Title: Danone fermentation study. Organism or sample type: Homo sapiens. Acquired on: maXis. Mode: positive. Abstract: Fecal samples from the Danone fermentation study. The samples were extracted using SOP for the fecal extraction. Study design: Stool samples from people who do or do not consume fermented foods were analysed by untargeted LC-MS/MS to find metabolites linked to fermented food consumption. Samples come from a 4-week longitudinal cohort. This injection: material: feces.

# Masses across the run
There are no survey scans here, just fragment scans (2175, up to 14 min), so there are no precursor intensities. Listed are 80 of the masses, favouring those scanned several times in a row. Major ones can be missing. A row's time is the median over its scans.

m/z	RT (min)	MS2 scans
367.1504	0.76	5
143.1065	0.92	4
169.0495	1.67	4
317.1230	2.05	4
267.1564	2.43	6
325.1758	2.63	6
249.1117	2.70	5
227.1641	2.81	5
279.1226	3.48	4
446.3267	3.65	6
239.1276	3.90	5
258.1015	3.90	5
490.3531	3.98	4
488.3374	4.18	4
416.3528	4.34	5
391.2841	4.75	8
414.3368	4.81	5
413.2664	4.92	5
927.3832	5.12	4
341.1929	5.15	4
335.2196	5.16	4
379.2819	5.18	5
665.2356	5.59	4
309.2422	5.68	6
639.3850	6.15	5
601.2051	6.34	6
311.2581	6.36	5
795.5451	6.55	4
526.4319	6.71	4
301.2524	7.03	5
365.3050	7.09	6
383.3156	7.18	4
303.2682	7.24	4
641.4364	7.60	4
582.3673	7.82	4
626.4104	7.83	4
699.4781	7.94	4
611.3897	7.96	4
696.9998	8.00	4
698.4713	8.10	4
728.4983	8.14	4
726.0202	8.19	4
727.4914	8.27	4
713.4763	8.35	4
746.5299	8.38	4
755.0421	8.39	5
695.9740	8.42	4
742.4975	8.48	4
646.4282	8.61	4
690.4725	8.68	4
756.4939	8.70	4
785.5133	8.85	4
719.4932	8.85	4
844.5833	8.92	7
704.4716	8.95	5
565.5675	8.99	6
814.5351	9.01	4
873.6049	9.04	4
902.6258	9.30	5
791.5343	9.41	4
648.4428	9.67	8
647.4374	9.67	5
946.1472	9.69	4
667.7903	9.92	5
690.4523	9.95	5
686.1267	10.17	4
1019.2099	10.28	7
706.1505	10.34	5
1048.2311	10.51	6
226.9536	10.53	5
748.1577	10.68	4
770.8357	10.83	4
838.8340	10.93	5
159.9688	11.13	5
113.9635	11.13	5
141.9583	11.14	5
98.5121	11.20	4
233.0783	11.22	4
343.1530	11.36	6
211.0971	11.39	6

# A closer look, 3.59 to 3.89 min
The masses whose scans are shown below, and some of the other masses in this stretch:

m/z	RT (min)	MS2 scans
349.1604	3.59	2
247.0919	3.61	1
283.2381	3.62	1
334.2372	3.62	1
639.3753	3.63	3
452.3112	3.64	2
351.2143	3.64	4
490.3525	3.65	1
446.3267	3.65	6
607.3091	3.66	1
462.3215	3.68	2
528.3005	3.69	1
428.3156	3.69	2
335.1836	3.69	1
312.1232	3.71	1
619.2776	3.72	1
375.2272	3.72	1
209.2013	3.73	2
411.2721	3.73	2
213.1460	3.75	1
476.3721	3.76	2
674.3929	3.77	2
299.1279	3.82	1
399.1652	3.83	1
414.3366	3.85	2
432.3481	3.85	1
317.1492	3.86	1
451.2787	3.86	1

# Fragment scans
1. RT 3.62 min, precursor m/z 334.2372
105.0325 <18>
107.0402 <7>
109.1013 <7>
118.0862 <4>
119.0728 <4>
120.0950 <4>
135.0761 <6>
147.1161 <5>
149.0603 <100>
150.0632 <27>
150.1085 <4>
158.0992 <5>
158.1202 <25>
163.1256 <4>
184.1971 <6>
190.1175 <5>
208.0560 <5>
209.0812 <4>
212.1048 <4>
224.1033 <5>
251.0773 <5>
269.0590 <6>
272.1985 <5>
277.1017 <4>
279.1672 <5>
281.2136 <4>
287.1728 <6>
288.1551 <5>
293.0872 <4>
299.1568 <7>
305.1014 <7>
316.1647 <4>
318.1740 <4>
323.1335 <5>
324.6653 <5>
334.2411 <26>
The ion is C20H32NO3+.
Peaks:
- 334.2411 = precursor
- 149.0603 = C9H9O2+
- 147.1161 = C11H15+
- 118.0862 = C5H12NO2+
- 109.1013 = C8H13+
- 105.0325 = C7H5O+

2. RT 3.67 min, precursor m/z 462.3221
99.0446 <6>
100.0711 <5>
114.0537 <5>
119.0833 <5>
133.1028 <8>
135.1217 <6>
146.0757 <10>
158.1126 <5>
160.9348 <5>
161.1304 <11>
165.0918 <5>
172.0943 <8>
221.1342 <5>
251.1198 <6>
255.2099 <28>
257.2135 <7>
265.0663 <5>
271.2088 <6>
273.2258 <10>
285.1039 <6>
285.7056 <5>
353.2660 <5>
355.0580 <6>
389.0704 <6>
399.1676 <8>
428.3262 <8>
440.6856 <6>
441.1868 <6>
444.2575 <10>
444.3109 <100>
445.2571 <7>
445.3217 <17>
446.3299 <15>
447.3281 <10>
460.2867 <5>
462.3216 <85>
The ion is C27H44NO5+. Likely class: Steroids and steroid derivatives.
Peaks:
- 462.3216 = precursor
- 444.3109 = C27H42NO4+
- 255.2099 = C19H27+
- 99.0446 = C5H7O2+

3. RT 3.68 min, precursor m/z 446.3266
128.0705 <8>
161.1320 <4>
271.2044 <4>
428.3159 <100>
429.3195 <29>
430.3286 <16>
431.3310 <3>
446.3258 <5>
The ion is C27H44NO4+.
Peaks:
- 446.3258 = precursor
- 428.3159 = C27H42NO3+
- 271.2044 = C19H27O+
- 128.0705 = C6H10NO2+

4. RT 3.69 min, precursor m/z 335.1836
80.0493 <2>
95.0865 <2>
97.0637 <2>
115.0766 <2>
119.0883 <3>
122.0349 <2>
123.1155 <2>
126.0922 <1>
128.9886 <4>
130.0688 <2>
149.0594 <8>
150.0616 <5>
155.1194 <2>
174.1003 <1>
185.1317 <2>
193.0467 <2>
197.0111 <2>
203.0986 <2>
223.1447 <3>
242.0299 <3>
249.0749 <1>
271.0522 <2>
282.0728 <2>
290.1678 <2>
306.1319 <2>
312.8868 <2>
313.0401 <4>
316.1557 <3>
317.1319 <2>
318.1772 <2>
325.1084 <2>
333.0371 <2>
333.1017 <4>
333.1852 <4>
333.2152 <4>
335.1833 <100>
Best ion formula, uncertain: C17H28NaO5+. This ion alone may not settle the call.

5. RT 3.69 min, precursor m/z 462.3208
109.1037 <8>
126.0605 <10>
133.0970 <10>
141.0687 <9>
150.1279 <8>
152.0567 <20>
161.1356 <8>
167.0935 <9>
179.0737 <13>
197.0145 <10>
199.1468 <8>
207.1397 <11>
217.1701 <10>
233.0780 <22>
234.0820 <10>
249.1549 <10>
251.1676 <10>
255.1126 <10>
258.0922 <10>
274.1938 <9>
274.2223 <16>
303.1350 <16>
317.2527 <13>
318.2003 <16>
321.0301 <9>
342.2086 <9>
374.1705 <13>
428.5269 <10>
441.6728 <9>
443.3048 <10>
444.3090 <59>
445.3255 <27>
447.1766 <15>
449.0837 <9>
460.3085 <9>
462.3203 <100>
The ion is C27H44NO5+.

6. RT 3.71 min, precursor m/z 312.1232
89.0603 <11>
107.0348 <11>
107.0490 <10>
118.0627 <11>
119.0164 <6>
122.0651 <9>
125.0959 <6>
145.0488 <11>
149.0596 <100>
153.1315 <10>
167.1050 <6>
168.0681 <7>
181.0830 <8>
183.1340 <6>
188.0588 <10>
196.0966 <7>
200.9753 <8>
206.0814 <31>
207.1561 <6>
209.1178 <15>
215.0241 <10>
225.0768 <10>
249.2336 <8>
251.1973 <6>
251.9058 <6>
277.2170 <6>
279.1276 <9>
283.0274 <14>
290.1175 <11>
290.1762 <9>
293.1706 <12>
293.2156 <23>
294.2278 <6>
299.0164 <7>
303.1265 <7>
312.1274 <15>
Ion C18H18NO4+, likely [M+H]+ of C18H17NO4; structure open.
Peaks:
- 206.0814 = C11H12NO3+
- 196.0966 = C10H14NO3+
- 149.0596 = C9H9O2+
- 145.0488 = C6H9O4+
- 125.0959 = C8H13O+
- 107.0490 = C7H7O+

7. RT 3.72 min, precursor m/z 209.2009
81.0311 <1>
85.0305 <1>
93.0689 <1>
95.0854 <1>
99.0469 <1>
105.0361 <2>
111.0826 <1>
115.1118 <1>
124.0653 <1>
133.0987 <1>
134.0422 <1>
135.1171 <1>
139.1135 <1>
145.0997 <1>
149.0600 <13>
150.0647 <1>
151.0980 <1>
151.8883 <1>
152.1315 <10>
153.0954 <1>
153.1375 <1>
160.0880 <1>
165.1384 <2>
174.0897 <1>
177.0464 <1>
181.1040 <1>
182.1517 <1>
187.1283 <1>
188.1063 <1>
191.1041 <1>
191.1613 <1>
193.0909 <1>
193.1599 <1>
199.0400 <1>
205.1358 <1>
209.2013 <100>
Best ion formula, uncertain: C13H25N2+. A better scan would help confirm this.

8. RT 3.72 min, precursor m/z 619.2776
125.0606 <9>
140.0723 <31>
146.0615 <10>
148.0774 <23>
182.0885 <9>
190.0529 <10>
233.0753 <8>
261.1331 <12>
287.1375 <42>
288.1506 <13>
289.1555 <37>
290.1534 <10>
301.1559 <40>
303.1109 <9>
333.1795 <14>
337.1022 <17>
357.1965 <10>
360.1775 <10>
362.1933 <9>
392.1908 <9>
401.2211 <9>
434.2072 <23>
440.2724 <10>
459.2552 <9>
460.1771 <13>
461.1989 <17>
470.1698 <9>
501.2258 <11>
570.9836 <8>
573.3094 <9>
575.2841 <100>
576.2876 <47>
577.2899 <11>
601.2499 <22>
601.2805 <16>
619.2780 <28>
Ion C33H39N4O8+, likely [M+H]+ of C33H38N4O8; structure open. Likely class: Tetrapyrroles and derivatives. A better scan would help confirm this.
Chance of each structure for C33H38N4O8 [M+H]+:
- C=CC1=C(C)C(Cc2[nH]c(C3c4[nH]c(CC5NC(=O)C(C)=C5CCO)c(C)c4C(=O)C3C(=O)O)c(CCC(=O)O)c2C)NC1=O (in silico) (0.13)
- other (0.87)
Peaks:
- 619.2780 = precursor
- 575.2841 = C32H39N4O6+
- 470.1698 = C27H24N3O5+
- 461.1989 = C31H27NO3+•
- 459.2552 = C31H31N4+
- 434.2072 = C25H28N3O4+
- 401.2211 = C26H29N2O2+
- 333.1795 = C18H25N2O4+
- 303.1109 = C19H15N2O2+
- 301.1559 = C17H21N2O3+
- 290.1534 = C20H20NO+
- 289.1555 = C16H21N2O3+
- 287.1375 = C16H19N2O3+
- 233.0753 = C8H13N2O6+

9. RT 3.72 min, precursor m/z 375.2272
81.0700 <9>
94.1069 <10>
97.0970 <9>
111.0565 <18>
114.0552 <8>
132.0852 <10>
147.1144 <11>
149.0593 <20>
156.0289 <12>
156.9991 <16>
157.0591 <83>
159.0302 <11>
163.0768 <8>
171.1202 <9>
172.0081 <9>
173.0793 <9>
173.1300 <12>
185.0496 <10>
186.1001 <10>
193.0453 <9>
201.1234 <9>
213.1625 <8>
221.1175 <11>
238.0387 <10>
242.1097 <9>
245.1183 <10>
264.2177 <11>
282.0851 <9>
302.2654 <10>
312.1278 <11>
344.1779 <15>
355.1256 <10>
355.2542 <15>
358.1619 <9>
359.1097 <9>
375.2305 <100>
Small ions: 114.0552 C5H8NO2+, 81.0700 C6H9+.

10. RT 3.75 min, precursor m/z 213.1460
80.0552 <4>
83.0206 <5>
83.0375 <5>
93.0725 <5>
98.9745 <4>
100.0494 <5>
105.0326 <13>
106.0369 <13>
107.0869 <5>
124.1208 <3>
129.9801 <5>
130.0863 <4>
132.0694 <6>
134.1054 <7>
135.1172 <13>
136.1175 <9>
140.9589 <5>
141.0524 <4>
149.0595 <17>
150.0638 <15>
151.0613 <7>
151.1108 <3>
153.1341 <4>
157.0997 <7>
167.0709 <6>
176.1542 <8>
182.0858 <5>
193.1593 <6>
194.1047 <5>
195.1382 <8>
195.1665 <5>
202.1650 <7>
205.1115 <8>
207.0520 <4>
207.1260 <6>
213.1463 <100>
Not annotated.

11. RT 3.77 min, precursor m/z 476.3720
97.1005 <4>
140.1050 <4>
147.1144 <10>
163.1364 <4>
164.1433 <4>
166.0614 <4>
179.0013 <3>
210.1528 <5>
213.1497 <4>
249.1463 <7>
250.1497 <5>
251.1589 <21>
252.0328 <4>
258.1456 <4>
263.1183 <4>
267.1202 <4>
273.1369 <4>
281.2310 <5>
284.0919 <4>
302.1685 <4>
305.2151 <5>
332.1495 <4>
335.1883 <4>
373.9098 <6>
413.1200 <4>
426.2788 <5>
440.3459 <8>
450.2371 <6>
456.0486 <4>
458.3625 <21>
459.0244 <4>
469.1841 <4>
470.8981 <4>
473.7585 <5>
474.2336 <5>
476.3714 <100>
Best ion formula, uncertain: C29H50NO4+. A better scan would help confirm this.

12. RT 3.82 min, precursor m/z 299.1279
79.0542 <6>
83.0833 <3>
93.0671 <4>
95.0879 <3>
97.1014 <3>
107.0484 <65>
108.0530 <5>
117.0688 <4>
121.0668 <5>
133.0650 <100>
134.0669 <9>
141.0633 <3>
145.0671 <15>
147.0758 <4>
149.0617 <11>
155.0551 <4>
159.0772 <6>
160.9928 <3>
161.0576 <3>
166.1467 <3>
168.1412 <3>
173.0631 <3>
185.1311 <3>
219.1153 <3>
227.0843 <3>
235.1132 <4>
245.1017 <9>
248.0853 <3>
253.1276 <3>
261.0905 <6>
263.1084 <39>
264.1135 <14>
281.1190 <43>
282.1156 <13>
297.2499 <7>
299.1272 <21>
[M+H]+ of C18H18O4; best candidate, uncertain: Enterolactone, O=C1OCC(Cc2cccc(O)c2)C1Cc1cccc(O)c1. A better scan would help confirm this.
Chance of each structure for C18H18O4 [M+H]+:
- Enterolactone, O=C1OCC(Cc2cccc(O)c2)C1Cc1cccc(O)c1 (0.52)
- 3,4-bis[(4-hydroxyphenyl)methyl]oxolan-2-one, O=C1OCC(Cc2ccc(O)cc2)C1Cc1ccc(O)cc1 (0.06)
- other (0.42)
Peaks:
- 299.1272 = precursor
- 133.0650 = C9H9O+
- 117.0688 = C9H9+
- 107.0484 = C7H7O+
- 79.0542 = C6H7+

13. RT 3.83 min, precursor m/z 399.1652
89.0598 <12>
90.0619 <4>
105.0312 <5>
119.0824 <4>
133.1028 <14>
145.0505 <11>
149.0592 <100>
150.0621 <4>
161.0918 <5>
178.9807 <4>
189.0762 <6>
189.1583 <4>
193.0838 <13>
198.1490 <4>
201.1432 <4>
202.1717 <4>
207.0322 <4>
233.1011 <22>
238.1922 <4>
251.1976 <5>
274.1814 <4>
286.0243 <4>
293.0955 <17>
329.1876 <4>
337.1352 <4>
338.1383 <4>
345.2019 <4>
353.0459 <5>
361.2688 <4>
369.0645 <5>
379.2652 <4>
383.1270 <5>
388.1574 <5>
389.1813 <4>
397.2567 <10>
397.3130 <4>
Best ion formula, uncertain: C19H27O9+. A better scan would help confirm this.
Peaks:
- 233.1011 = C10H17O6+
- 189.0762 = C8H13O5+
- 149.0592 = C9H9O2+
- 89.0598 = C4H9O2+

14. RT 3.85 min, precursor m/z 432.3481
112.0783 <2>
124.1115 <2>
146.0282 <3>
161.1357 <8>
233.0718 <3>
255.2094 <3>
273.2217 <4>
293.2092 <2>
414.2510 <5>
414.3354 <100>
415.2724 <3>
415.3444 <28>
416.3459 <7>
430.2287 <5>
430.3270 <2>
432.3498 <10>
The ion is C27H46NO3+. A better scan would help confirm this.
Peaks:
- 432.3498 = precursor
- 415.3444 = C27H45NO2+•
- 414.3354 = C27H44NO2+

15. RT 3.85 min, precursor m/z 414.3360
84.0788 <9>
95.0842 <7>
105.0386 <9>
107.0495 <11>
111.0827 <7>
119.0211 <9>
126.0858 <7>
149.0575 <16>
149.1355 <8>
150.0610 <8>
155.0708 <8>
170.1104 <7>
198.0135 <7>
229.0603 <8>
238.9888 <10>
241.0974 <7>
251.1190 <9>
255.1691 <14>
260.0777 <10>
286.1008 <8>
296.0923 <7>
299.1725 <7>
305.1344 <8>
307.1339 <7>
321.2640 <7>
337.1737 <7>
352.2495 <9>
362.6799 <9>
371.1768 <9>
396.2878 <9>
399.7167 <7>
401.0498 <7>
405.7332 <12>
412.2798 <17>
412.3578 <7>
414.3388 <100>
Best ion formula, uncertain: C27H44NO2+. A better scan would help confirm this.

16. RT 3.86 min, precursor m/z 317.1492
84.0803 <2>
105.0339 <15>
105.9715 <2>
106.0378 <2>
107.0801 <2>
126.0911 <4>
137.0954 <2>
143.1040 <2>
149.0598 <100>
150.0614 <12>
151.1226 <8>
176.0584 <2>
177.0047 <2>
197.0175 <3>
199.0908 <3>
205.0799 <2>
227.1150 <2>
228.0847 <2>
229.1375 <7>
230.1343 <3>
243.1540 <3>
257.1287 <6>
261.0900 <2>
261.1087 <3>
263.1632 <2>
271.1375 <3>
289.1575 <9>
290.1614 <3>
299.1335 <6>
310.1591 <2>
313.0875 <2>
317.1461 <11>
Ranked ion formulas (unconfirmed): C17H21N2O4+ 0.64. If right, neutral C17H20N2O4, [M+H]+. Assuming C17H21N2O4+: assigned ions: 257.1287 C15H17N2O2+, 151.1226 C9H15N2+, 149.0598 C9H9O2+, 105.0339 C7H5O+.

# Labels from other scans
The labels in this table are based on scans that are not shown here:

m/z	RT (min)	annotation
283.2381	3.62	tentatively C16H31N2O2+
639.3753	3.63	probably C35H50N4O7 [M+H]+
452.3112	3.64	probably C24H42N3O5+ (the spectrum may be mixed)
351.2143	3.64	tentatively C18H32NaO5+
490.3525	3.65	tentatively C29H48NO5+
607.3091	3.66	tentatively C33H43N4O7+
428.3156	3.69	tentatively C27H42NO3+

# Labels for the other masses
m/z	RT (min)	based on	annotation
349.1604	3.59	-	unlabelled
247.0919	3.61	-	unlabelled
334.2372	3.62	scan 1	C20H32NO3+
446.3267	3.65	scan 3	C27H44NO4+
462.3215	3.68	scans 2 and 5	C27H44NO5+
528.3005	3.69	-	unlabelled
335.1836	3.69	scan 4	tentatively C17H28NaO5+
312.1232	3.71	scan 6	probably C18H17NO4 [M+H]+
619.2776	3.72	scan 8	probably C33H38N4O8 [M+H]+
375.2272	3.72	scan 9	unlabelled
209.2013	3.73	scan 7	tentatively C13H25N2+
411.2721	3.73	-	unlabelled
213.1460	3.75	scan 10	unlabelled
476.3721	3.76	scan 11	tentatively C29H50NO4+
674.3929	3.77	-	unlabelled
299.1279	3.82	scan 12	tentatively Enterolactone, C18H18O4 [M+H]+
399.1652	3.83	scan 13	tentatively C19H27O9+
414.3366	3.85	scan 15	tentatively C27H44NO2+
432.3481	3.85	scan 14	probably C27H46NO3+
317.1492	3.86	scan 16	unlabelled
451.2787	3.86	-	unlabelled